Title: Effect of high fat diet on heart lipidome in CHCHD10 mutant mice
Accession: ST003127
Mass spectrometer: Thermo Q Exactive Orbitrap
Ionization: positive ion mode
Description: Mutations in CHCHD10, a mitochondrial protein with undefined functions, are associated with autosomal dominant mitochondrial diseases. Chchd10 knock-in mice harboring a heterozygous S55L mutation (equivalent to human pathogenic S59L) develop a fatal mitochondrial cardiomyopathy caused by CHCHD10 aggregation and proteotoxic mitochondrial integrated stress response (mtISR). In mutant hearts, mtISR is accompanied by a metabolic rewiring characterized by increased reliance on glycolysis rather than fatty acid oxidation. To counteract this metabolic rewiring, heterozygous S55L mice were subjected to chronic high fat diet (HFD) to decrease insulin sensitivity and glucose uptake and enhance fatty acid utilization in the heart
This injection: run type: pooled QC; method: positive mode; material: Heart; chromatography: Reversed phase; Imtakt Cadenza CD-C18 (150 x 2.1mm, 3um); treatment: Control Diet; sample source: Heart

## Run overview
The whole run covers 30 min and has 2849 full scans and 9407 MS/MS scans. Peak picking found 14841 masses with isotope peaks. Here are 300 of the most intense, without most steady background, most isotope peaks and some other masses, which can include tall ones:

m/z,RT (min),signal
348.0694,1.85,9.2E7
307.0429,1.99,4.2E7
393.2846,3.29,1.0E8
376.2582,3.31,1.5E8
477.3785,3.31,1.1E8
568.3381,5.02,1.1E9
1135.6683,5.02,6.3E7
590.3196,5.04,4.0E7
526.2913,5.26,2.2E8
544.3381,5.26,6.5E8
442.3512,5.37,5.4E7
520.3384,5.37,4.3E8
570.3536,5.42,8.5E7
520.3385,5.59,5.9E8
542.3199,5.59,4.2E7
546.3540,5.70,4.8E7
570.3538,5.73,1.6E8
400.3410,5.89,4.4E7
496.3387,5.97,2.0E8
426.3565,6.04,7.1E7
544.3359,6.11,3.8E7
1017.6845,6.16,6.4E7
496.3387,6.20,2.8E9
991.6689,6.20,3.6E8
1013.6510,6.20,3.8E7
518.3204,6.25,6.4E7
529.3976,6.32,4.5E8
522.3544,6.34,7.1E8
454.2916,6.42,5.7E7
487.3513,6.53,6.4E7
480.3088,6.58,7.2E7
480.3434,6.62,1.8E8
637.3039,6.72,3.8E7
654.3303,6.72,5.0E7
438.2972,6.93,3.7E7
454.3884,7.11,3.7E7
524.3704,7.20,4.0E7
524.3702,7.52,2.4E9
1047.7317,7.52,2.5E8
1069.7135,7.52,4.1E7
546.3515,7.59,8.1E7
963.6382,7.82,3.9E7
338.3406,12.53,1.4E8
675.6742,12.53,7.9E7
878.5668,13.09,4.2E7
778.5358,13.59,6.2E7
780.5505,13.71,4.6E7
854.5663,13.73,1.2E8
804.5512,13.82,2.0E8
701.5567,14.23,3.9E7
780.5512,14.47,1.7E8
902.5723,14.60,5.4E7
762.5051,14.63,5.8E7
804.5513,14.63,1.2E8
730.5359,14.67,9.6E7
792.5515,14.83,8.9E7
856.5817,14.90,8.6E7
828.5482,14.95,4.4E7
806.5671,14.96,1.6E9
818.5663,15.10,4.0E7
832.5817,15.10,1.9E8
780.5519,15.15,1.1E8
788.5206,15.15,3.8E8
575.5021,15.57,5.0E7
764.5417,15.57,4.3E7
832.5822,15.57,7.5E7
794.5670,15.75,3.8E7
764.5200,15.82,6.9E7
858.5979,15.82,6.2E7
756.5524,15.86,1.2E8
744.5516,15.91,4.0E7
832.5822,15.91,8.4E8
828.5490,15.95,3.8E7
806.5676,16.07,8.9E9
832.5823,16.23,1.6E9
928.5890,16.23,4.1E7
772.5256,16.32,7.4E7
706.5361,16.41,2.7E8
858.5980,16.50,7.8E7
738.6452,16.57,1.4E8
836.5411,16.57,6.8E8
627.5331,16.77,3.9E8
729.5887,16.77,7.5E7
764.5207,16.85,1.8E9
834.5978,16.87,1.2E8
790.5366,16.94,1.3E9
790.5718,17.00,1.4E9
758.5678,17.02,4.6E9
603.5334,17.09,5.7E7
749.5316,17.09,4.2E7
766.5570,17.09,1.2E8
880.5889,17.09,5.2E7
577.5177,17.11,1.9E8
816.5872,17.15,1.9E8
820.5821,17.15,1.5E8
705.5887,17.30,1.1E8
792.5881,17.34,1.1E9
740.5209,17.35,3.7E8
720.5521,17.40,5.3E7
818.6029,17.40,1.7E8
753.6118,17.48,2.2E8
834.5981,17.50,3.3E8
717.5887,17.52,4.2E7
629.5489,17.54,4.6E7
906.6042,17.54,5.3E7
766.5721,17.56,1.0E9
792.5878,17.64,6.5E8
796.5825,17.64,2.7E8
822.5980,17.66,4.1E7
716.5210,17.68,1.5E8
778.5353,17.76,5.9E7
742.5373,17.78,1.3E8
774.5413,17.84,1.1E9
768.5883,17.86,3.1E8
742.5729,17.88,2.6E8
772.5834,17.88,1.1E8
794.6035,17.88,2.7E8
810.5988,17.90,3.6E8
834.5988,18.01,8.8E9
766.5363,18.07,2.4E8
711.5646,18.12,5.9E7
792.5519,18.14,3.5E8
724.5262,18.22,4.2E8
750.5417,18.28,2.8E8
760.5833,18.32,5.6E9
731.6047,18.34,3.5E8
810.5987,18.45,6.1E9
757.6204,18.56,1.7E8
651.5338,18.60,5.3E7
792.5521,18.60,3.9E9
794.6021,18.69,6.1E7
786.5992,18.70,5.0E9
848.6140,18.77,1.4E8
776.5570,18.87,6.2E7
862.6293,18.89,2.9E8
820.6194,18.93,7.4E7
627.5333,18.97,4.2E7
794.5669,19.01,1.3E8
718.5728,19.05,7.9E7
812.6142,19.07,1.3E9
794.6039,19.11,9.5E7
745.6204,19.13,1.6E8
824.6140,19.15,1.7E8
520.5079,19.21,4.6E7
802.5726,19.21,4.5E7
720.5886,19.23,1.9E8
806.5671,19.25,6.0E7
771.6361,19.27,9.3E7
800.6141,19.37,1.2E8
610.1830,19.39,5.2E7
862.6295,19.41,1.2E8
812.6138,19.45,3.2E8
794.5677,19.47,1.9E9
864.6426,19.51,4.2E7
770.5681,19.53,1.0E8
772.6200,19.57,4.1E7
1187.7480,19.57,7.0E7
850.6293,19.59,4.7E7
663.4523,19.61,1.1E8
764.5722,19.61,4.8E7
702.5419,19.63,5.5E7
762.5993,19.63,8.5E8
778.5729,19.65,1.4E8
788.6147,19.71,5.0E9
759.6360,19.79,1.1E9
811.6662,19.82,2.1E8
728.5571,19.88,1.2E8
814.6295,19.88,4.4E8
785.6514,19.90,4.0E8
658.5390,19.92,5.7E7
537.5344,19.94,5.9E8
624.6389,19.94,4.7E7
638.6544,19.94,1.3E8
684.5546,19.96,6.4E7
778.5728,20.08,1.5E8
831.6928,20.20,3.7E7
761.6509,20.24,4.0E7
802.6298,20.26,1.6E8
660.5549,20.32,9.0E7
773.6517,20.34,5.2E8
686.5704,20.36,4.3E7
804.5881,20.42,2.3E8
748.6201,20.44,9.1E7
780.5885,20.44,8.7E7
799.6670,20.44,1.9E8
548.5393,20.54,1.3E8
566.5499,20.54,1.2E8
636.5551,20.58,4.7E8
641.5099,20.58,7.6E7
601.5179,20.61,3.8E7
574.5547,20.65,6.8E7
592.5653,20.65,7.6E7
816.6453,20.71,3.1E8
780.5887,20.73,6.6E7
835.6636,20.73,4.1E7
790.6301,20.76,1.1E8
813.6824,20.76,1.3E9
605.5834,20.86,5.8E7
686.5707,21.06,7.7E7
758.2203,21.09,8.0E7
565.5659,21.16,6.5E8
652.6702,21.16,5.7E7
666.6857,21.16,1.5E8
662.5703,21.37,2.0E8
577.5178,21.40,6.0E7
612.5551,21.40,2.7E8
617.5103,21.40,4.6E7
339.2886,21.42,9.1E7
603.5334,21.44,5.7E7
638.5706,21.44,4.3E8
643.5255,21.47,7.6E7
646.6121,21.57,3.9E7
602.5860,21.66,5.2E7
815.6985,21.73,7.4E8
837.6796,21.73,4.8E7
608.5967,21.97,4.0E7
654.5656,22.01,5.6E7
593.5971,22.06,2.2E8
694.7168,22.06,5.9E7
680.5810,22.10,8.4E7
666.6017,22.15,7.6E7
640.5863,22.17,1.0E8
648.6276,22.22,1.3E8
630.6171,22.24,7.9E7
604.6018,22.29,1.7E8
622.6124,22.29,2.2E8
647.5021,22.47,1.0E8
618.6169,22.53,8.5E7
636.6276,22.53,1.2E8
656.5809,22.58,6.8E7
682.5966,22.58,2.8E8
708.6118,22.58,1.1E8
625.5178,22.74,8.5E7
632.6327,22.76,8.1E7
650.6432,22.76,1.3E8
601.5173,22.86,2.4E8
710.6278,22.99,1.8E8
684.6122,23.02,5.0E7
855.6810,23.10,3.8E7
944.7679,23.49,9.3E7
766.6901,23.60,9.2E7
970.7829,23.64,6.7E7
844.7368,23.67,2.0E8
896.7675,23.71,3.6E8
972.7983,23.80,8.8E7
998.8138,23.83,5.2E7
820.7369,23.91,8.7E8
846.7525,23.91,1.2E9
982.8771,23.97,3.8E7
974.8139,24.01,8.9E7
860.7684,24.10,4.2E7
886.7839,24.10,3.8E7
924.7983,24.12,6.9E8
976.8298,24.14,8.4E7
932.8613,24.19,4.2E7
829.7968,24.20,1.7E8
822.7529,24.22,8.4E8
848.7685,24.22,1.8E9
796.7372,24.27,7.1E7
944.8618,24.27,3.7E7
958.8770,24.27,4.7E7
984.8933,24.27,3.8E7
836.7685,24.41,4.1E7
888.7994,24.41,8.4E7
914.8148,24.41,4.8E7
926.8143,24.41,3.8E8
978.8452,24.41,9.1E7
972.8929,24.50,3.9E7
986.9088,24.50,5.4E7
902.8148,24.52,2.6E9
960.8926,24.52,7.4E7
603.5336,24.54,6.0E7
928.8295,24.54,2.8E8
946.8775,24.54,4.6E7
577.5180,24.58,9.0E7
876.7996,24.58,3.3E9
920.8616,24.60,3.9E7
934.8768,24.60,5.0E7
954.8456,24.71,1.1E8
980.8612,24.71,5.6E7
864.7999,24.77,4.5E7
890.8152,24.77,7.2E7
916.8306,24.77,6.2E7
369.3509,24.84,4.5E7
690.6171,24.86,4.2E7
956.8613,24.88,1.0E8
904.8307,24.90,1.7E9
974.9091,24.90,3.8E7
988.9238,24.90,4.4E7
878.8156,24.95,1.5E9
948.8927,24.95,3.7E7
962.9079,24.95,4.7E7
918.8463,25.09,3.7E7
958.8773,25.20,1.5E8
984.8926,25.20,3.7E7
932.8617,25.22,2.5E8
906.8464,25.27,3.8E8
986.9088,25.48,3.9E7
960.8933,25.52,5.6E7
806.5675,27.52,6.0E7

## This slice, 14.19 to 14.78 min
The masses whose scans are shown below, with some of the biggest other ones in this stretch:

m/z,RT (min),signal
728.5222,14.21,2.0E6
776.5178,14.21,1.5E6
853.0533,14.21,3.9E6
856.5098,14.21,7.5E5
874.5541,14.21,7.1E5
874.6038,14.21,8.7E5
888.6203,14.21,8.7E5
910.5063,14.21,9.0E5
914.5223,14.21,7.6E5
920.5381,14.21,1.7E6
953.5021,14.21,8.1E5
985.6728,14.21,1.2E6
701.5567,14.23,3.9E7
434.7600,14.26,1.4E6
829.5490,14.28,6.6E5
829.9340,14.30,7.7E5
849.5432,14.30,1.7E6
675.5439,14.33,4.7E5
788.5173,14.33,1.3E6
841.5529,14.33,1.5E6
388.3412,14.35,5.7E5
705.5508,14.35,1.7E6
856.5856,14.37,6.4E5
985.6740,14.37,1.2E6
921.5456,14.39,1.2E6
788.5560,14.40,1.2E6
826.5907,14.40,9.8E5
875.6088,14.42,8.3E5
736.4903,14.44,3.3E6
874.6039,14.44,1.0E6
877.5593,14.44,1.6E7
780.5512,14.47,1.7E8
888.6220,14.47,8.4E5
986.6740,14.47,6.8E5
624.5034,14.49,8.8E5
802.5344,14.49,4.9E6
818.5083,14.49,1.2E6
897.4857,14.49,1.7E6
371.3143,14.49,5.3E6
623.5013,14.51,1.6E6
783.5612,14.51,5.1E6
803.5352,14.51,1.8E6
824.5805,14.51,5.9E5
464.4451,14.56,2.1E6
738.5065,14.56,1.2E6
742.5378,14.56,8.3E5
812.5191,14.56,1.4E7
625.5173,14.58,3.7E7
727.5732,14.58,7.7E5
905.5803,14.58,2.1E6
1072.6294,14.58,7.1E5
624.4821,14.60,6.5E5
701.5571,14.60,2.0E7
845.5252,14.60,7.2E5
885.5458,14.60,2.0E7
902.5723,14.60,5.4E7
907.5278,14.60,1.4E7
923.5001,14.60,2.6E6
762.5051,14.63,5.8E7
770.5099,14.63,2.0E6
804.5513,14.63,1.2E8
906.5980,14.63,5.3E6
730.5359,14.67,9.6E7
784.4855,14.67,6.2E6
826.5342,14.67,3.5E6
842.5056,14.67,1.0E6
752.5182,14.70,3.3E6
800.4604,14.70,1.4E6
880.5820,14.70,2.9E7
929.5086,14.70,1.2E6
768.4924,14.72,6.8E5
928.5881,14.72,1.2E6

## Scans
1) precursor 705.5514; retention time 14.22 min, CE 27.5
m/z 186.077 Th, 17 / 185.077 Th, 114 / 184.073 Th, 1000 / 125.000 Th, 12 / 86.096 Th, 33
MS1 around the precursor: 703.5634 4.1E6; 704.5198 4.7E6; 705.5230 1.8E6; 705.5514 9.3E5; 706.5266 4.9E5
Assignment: Ion C38H78N2O7P+, likely [M+H]+ of C38H77N2O7P; structure open. Confidence 0.74. The spectrum may be mixed.

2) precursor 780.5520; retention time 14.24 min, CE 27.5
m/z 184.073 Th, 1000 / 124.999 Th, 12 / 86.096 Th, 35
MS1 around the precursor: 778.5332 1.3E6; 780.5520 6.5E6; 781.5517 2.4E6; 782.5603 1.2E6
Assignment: Ion C44H79NO8P+, likely [M+H]+ of C44H78NO8P; structure open. Confidence 1.00.

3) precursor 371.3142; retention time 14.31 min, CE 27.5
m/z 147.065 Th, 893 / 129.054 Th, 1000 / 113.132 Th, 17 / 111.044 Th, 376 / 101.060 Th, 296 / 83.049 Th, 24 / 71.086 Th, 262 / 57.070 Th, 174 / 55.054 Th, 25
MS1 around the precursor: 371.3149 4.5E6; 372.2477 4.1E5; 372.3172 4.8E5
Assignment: Putatively Di(2-ethylhexyl) adipate (C22H42O4, [M+H]+): CCCCC(CC)COC(=O)CCCCC(=O)OCC(CC)CCCC. Class: Fatty Acyls.
Peak formulas, by exact mass:
55.054 C4H7+
57.070 C4H9+ (piece *CCCC)
71.086 C5H11+
101.060 C5H9O2+
111.044 C6H7O2+
129.054 C6H9O3+
147.065 C6H11O4+

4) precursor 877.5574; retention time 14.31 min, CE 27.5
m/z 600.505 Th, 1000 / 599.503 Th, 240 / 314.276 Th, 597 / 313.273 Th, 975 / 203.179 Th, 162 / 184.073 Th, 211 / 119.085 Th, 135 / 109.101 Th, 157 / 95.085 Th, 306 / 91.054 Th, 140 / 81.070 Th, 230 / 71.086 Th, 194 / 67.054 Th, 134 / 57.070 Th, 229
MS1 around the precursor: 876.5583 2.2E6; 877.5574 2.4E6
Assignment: Small ions: 119.085 C9H11+, 109.101 C8H13+, 95.085 C7H11+, 91.054 C7H7+, 81.070 C6H9+, 71.086 C5H11+, 67.054 C5H7+, 57.070 C4H9+. No confident formula. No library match.

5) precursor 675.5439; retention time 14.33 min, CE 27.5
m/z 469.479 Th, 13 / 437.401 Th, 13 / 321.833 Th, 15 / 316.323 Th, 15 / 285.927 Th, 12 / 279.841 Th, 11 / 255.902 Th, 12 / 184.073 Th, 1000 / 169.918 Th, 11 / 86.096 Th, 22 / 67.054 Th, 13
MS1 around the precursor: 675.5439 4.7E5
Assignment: Fragments are those of a sphingomyelin. Mass fits SM 32:1;O2, C37H75N2O6P, as [M+H]+. Sum composition; the individual chains are not resolved.

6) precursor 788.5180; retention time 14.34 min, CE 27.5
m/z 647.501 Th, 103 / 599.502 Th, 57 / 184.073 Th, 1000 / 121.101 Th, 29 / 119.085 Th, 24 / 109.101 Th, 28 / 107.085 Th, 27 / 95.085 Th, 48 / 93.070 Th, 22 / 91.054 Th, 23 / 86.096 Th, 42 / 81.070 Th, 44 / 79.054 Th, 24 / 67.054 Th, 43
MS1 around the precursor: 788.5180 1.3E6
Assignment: Ion formula probably C45H75NO8P+. This scan alone may not settle the call. Confidence 0.88.
Peak formulas, by exact mass:
67.054 C5H7+
81.070 C6H9+
86.096 C5H12N+
95.085 C7H11+
599.502 C39H67O4+ (loss of C6H8NO4P)

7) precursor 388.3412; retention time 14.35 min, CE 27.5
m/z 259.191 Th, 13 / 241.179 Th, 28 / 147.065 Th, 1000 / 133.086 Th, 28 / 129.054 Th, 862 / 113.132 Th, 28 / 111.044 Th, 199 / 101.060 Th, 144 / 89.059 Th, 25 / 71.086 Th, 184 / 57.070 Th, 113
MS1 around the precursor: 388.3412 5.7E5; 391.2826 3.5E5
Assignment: Composition C22H46NO4+; not identified further. Confidence 1.00.
Peak formulas, by exact mass:
57.070 C4H9+
71.086 C5H11+
101.060 C5H9O2+
111.044 C6H7O2+
129.054 C6H9O3+
147.065 C6H11O4+

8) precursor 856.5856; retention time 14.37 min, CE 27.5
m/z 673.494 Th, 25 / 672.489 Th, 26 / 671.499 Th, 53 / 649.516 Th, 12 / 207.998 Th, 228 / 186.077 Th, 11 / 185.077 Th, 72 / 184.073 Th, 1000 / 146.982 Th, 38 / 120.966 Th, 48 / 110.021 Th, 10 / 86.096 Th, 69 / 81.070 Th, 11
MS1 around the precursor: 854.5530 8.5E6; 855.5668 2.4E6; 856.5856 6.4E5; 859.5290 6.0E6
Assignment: Lipid PC 42:9 (C50H82NO8P, [M+H]+); chains and positions are not fixed. Confidence 0.91.
Peak formulas, by exact mass:
86.096 C5H12N+
671.499 C38H72O7P+ (loss of C12H11NO)

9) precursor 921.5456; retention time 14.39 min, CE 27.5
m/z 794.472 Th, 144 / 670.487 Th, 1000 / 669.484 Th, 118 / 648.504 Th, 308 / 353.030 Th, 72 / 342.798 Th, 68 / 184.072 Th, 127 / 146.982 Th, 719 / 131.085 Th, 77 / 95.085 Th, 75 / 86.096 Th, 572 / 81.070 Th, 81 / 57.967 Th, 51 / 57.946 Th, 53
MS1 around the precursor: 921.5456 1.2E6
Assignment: Small ions: 131.085 C10H11+, 95.085 C7H11+, 86.096 C5H12N+, 81.070 C6H9+. No confident formula. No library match.

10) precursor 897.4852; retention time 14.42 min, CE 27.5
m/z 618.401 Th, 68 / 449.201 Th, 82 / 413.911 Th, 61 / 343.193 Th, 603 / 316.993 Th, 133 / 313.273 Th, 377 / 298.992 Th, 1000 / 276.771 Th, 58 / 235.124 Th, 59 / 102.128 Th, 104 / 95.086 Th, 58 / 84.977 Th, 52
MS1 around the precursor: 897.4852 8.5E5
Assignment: Small ions: 102.128 C6H16N+, 95.086 C7H11+. No confident formula. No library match.

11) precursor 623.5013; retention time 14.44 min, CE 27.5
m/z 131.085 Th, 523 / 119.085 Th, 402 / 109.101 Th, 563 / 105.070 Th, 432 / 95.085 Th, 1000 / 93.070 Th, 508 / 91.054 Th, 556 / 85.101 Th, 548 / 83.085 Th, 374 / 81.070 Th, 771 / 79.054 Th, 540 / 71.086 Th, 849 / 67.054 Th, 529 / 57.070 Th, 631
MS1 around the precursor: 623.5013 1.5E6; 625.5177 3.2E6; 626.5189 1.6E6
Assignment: Ion formula probably C41H67O4+.
Peak formulas, by exact mass:
57.070 C4H9+
67.054 C5H7+
71.086 C5H11+
79.054 C6H7+
81.070 C6H9+
83.085 C6H11+
85.101 C6H13+
91.054 C7H7+
93.070 C7H9+
95.085 C7H11+
105.070 C8H9+
109.101 C8H13+
119.085 C9H11+
131.085 C10H11+

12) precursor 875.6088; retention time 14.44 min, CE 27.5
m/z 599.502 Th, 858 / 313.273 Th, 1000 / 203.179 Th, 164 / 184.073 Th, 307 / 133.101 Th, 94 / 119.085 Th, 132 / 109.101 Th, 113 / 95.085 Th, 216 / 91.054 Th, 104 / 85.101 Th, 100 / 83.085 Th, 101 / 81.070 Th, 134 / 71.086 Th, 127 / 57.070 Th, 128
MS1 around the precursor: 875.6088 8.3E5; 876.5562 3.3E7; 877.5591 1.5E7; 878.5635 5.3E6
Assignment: Small ions: 133.101 C10H13+, 119.085 C9H11+, 109.101 C8H13+, 95.085 C7H11+, 91.054 C7H7+, 85.101 C6H13+, 83.085 C6H11+, 81.070 C6H9+, 71.086 C5H11+, 57.070 C4H9+. No confident formula. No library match.

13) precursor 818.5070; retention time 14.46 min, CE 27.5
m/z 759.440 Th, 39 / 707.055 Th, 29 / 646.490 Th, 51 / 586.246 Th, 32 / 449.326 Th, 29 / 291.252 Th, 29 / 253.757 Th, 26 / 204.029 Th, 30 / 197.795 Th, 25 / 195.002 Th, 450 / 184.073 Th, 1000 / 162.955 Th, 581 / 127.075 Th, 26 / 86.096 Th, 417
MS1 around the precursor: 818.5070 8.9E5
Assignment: This mass peaks at the same time as that of scan 2, and the two masses fit one molecule, C44H78NO8P, as [M+H]+ there and [M+K]+ here. Probably PC 36:5, C44H78NO8P, as [M+K]+. This ion alone may not settle the call. Confidence 0.77.
Peak formulas, by exact mass:
86.096 C5H12N+
162.955 C2H5KO4P+

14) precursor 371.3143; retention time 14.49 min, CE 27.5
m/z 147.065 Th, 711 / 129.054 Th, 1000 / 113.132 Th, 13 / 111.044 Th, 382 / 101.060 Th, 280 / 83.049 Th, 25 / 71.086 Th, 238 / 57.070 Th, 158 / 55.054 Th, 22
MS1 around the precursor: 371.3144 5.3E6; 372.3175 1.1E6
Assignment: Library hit: Di(2-ethylhexyl) adipate; C22H42O4; [M+H]+; CCCCC(CC)COC(=O)CCCCC(=O)OCC(CC)CCCC. (Lipids and lipid-like molecules > Fatty Acyls).
Peak formulas, by exact mass:
55.054 C4H7+
57.070 C4H9+ (piece *CCCC)
71.086 C5H11+
101.060 C5H9O2+
111.044 C6H7O2+
129.054 C6H9O3+
147.065 C6H11O4+

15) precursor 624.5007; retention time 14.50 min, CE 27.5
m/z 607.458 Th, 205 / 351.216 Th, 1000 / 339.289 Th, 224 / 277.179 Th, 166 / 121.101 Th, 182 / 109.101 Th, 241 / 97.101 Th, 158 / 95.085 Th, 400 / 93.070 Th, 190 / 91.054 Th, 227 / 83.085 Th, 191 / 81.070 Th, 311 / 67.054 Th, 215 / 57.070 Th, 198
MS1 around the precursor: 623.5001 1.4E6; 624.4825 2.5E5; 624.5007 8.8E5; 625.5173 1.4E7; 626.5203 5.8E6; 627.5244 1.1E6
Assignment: Small ions: 121.101 C9H13+, 109.101 C8H13+, 97.101 C7H13+, 95.085 C7H11+, 93.070 C7H9+, 91.054 C7H7+, 83.085 C6H11+, 81.070 C6H9+, 67.054 C5H7+, 57.070 C4H9+. No confident formula. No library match.

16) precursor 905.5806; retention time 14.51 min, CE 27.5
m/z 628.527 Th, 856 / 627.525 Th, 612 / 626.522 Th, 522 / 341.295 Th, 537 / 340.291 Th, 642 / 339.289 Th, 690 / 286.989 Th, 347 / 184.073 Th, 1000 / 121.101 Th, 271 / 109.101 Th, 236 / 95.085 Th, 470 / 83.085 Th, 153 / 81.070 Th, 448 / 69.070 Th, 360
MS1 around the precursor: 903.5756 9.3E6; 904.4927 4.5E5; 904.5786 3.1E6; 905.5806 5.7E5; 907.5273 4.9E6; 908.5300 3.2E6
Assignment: Small ions: 121.101 C9H13+, 109.101 C8H13+, 95.085 C7H11+, 83.085 C6H11+, 81.070 C6H9+, 69.070 C5H9+. No confident formula. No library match.

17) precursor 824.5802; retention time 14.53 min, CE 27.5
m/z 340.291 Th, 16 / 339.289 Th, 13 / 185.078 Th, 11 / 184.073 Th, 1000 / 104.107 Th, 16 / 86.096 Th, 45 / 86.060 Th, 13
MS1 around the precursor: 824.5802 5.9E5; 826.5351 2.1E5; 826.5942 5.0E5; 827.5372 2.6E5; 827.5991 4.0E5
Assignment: Probably PC 38:5;O, C46H82NO9P, as [M+H]+. Confidence 0.89.
Peak formulas, by exact mass:
86.096 C5H12N+

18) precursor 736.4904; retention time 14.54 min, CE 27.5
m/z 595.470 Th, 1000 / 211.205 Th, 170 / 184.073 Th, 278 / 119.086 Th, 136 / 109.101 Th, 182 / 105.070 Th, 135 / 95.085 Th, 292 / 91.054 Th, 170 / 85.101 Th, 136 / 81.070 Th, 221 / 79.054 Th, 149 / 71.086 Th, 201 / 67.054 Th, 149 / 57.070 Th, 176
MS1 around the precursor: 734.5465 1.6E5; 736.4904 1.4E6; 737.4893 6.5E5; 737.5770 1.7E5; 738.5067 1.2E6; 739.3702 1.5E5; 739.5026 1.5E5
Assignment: Composition C41H71NO8P+; not identified further. Confidence 1.00. Likely class: Glycerophospholipids.
Peak formulas, by exact mass:
57.070 C4H9+
67.054 C5H7+
71.086 C5H11+
79.054 C6H7+
81.070 C6H9+
85.101 C6H13+
91.054 C7H7+
95.085 C7H11+
105.070 C8H9+
109.101 C8H13+
119.086 C9H11+
211.205 C14H27O+
595.470 C39H63O4+ (loss of C2H8NO4P)

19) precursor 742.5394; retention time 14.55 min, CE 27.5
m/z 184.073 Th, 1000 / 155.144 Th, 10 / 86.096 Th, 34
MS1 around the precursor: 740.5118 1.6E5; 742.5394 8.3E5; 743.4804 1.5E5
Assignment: Ion formula probably C41H77NO8P+. Confidence 0.88. Likely class: Glycerophospholipids. This scan alone may not settle the call.

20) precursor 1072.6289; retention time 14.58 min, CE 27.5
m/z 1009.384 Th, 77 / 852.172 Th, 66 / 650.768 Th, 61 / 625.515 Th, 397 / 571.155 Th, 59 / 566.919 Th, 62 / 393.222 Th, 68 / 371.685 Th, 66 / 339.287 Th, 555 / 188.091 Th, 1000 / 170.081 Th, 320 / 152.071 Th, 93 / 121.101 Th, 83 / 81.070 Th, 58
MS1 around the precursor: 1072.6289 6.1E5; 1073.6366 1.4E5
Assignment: Small ions: 170.081 C8H12NO3+, 152.071 C8H10NO2+, 121.101 C9H13+, 81.070 C6H9+. No confident formula. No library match.

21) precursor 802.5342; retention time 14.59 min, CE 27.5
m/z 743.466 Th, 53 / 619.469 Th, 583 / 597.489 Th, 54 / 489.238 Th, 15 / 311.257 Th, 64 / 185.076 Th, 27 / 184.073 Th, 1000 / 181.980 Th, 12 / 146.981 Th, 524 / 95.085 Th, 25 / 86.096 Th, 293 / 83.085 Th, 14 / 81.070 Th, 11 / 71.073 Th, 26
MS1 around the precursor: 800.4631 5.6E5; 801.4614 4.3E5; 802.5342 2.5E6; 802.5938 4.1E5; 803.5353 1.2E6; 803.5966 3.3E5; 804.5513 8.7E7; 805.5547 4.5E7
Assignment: Appears at about the same time as scan 13, and the two masses fit one molecule, C44H78NO8P, as [M+K]+ there and [M+Na]+ here. The ion is then C44H78NNaO8P+.
Peak formulas, by exact mass:
86.096 C5H12N+
146.981 C2H5NaO4P+
311.257 C19H35O3+

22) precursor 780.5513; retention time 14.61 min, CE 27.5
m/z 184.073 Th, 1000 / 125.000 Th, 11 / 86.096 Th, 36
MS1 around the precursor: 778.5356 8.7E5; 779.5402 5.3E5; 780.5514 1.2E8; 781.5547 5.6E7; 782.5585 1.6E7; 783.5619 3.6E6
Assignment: Appears at about the same time as scan 13, and together they fit one molecule, C44H78NO8P, as [M+K]+ there and [M+H]+ here. So this ion is probably C44H79NO8P+.

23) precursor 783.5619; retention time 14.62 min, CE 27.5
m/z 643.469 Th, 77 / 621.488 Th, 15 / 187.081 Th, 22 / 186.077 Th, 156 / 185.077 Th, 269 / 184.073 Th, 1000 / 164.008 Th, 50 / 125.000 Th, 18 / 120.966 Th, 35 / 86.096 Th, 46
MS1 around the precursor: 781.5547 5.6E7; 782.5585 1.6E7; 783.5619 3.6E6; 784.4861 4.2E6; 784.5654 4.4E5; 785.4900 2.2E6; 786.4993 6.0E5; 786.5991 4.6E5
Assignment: Ion formula probably C43H80N2O8P+. This ion alone may not settle the call. Confidence 0.77.
Peak formulas, by exact mass:
86.096 C5H12N+
643.469 C36H68O7P+ (loss of C7H12N2O)

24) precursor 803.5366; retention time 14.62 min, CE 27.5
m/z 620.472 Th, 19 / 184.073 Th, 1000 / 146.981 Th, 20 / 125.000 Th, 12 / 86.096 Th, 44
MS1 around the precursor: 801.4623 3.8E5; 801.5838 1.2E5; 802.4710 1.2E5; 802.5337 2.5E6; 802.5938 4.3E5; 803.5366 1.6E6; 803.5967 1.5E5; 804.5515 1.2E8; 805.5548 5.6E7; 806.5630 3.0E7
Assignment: Ion formula probably C44H78NNaO8P+. Confidence 0.85. Likely class: Glycerophospholipids. The selected precursor is its M+1 isotope peak.

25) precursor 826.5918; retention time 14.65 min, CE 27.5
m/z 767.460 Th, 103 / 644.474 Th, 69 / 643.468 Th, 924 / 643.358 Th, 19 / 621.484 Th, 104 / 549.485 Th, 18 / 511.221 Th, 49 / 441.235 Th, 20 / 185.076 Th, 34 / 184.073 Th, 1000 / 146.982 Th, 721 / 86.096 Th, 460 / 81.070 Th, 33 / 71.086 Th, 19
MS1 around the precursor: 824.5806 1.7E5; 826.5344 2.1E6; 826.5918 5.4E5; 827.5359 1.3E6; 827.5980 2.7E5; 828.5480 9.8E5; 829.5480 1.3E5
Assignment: Probably PC 38:4;O, C46H84NO9P, as [M+H]+. Confidence 0.76. The spectrum may be mixed.
Peak formulas, by exact mass:
86.096 C5H12N+
621.484 C34H70O7P+
643.468 C36H68O7P+ (loss of C10H17NO2)

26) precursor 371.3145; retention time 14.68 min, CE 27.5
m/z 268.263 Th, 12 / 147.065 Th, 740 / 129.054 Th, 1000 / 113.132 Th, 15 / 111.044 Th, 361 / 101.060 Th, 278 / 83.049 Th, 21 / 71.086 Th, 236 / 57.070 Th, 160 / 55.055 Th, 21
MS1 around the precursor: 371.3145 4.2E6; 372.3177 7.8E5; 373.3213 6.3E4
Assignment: Di(2-ethylhexyl) adipate, C22H42O4, [M+H]+, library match (level 2). SMILES CCCCC(CC)COC(=O)CCCCC(=O)OCC(CC)CCCC.
Peak formulas, by exact mass:
55.055 C4H7+
57.070 C4H9+ (piece *CCCC)
71.086 C5H11+
101.060 C5H9O2+
111.044 C6H7O2+
129.054 C6H9O3+
147.065 C6H11O4+

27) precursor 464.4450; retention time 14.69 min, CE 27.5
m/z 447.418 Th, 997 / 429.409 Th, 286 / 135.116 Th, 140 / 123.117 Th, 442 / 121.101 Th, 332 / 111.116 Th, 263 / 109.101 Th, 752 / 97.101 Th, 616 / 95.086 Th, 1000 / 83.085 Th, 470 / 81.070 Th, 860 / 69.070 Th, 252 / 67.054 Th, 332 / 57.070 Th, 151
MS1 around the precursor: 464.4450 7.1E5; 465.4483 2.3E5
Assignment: Composition C30H58NO2+; not identified further. Confidence 0.99.
Peak formulas, by exact mass:
57.070 C4H9+
67.054 C5H7+
69.070 C5H9+
81.070 C6H9+
83.085 C6H11+
95.086 C7H11+
97.101 C7H13+
109.101 C8H13+
111.116 C8H15+
121.101 C9H13+
123.117 C9H15+
135.116 C10H15+
429.409 C30H53O+ (loss of H2O + NH3)
447.418 C30H55O2+ (loss of NH3)

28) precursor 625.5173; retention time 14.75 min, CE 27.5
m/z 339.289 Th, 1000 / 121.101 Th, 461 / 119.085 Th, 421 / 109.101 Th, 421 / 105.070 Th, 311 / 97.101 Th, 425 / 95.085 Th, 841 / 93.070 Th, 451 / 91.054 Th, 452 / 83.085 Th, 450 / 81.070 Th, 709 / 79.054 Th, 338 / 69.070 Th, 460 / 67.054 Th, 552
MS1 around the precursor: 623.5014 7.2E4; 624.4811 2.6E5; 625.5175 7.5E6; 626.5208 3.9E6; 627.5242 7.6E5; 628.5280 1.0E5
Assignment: Composition C41H69O4+; not identified further. Confidence 0.99. Likely class: Glycerolipids.
Peak formulas, by exact mass:
67.054 C5H7+
69.070 C5H9+
79.054 C6H7+
81.070 C6H9+
83.085 C6H11+
91.054 C7H7+
93.070 C7H9+
95.085 C7H11+
97.101 C7H13+
105.070 C8H9+
109.101 C8H13+
119.085 C9H11+
121.101 C9H13+
339.289 C21H39O3+

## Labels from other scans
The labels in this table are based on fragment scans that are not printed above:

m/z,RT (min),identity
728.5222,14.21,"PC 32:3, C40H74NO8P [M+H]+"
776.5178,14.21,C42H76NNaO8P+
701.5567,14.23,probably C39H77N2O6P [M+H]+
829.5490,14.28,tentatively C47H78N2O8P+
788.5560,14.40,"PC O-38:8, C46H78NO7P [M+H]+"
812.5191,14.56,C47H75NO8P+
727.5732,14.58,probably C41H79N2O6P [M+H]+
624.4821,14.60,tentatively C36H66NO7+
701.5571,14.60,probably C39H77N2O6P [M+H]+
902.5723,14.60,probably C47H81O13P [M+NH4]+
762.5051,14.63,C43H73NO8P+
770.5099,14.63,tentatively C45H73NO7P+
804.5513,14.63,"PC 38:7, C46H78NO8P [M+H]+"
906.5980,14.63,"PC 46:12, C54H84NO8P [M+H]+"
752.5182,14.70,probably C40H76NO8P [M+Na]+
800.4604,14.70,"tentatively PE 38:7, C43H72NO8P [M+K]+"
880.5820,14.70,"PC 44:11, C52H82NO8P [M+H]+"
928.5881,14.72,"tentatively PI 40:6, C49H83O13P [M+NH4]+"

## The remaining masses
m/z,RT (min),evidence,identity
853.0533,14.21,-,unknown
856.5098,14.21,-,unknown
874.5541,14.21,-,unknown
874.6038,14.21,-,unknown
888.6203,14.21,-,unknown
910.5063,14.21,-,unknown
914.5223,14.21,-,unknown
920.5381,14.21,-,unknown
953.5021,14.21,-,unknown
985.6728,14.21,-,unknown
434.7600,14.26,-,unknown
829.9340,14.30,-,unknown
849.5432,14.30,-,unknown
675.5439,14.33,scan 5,"SM 32:1;O2, C37H75N2O6P [M+H]+"
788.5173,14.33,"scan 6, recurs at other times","tentatively C45H75NO8P+ (perhaps background, or a peak's tail)"
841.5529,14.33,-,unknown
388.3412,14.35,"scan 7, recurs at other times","C22H46NO4+ (perhaps background, or a peak's tail)"
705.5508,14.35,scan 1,probably C38H77N2O7P [M+H]+ (the spectrum may be mixed)
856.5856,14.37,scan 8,"PC 42:9, C50H82NO8P [M+H]+"
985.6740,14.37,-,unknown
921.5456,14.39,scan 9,unknown
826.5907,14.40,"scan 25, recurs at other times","likely PC 38:4;O, C46H84NO9P [M+H]+ (the spectrum may be mixed) (perhaps background, or a peak's tail)"
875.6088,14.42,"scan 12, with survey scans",probably an isotope peak of 874.6039
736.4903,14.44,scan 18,C41H71NO8P+
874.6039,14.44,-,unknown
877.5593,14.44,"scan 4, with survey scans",probably an isotope peak of 876.5563
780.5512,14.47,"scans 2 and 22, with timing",probably [M+H]+ of the molecule that gives 818.5083 (likely PC 36:5)
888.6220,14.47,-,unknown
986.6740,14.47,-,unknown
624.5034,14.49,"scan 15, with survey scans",probably an isotope peak of 623.5013
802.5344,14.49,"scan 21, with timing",probably [M+Na]+ of the molecule that gives 818.5083 (likely PC 36:5)
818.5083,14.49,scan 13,"likely PC 36:5, C44H78NO8P [M+K]+"
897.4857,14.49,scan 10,unknown
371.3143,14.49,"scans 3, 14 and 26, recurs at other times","putatively Di(2-ethylhexyl) adipate, C22H42O4 [M+H]+, usually a lab contaminant (perhaps background, or a peak's tail)"
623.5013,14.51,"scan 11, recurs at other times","tentatively C41H67O4+ (perhaps background, or a peak's tail)"
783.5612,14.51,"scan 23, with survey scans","probably an isotope peak of 780.5512, and not the ion that its scan alone suggests"
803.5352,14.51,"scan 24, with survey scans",probably an isotope peak of 802.5344
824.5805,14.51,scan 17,"likely PC 38:5;O, C46H82NO9P [M+H]+"
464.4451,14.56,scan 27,C30H58NO2+
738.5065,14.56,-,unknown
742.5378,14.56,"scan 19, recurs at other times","tentatively C41H77NO8P+ (perhaps background, or a peak's tail)"
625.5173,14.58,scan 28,C41H69O4+
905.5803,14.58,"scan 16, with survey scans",probably an isotope peak of 902.5723
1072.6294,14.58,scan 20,unknown
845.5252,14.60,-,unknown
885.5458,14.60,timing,probably [M+H]+ of the molecule that gives 902.5723 (C47H81O13P)
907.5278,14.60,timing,probably [M+Na]+ of the molecule that gives 902.5723 (C47H81O13P)
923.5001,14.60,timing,probably [M+K]+ of the molecule that gives 902.5723 (C47H81O13P)
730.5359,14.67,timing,probably [M+H]+ of the molecule that gives 752.5182 (C40H76NO8P)
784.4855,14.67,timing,probably [M+Na]+ of the molecule that gives 800.4604 (tentatively PE 38:7)
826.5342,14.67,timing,probably [M+Na]+ of the molecule that gives 804.5513 (PC 38:7)
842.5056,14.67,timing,probably [M+K]+ of the molecule that gives 804.5513 (PC 38:7)
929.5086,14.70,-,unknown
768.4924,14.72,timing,probably [M+K]+ of the molecule that gives 752.5182 (C40H76NO8P)

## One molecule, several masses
- At 14.49 min, 3 masses probably come from one molecule, likely PC 36:5 (C44H78NO8P): 818.5083 [M+K]+, 780.5512 [M+H]+ and 802.5344 [M+Na]+.
- At 14.60 min, 4 masses probably come from one molecule, C47H81O13P: 902.5723 [M+NH4]+, 885.5458 [M+H]+, 907.5278 [M+Na]+ and 923.5001 [M+K]+.
- At 14.63 min, 3 masses probably come from one molecule, PC 38:7 (C46H78NO8P): 804.5513 [M+H]+, 826.5342 [M+Na]+ and 842.5056 [M+K]+.
- At 14.70 min, 2 masses probably come from one molecule, tentatively PE 38:7 (C43H72NO8P): 800.4604 [M+K]+ and 784.4855 [M+Na]+.
- At 14.70 min, 3 masses probably come from one molecule, C40H76NO8P: 752.5182 [M+Na]+, 730.5359 [M+H]+ and 768.4924 [M+K]+.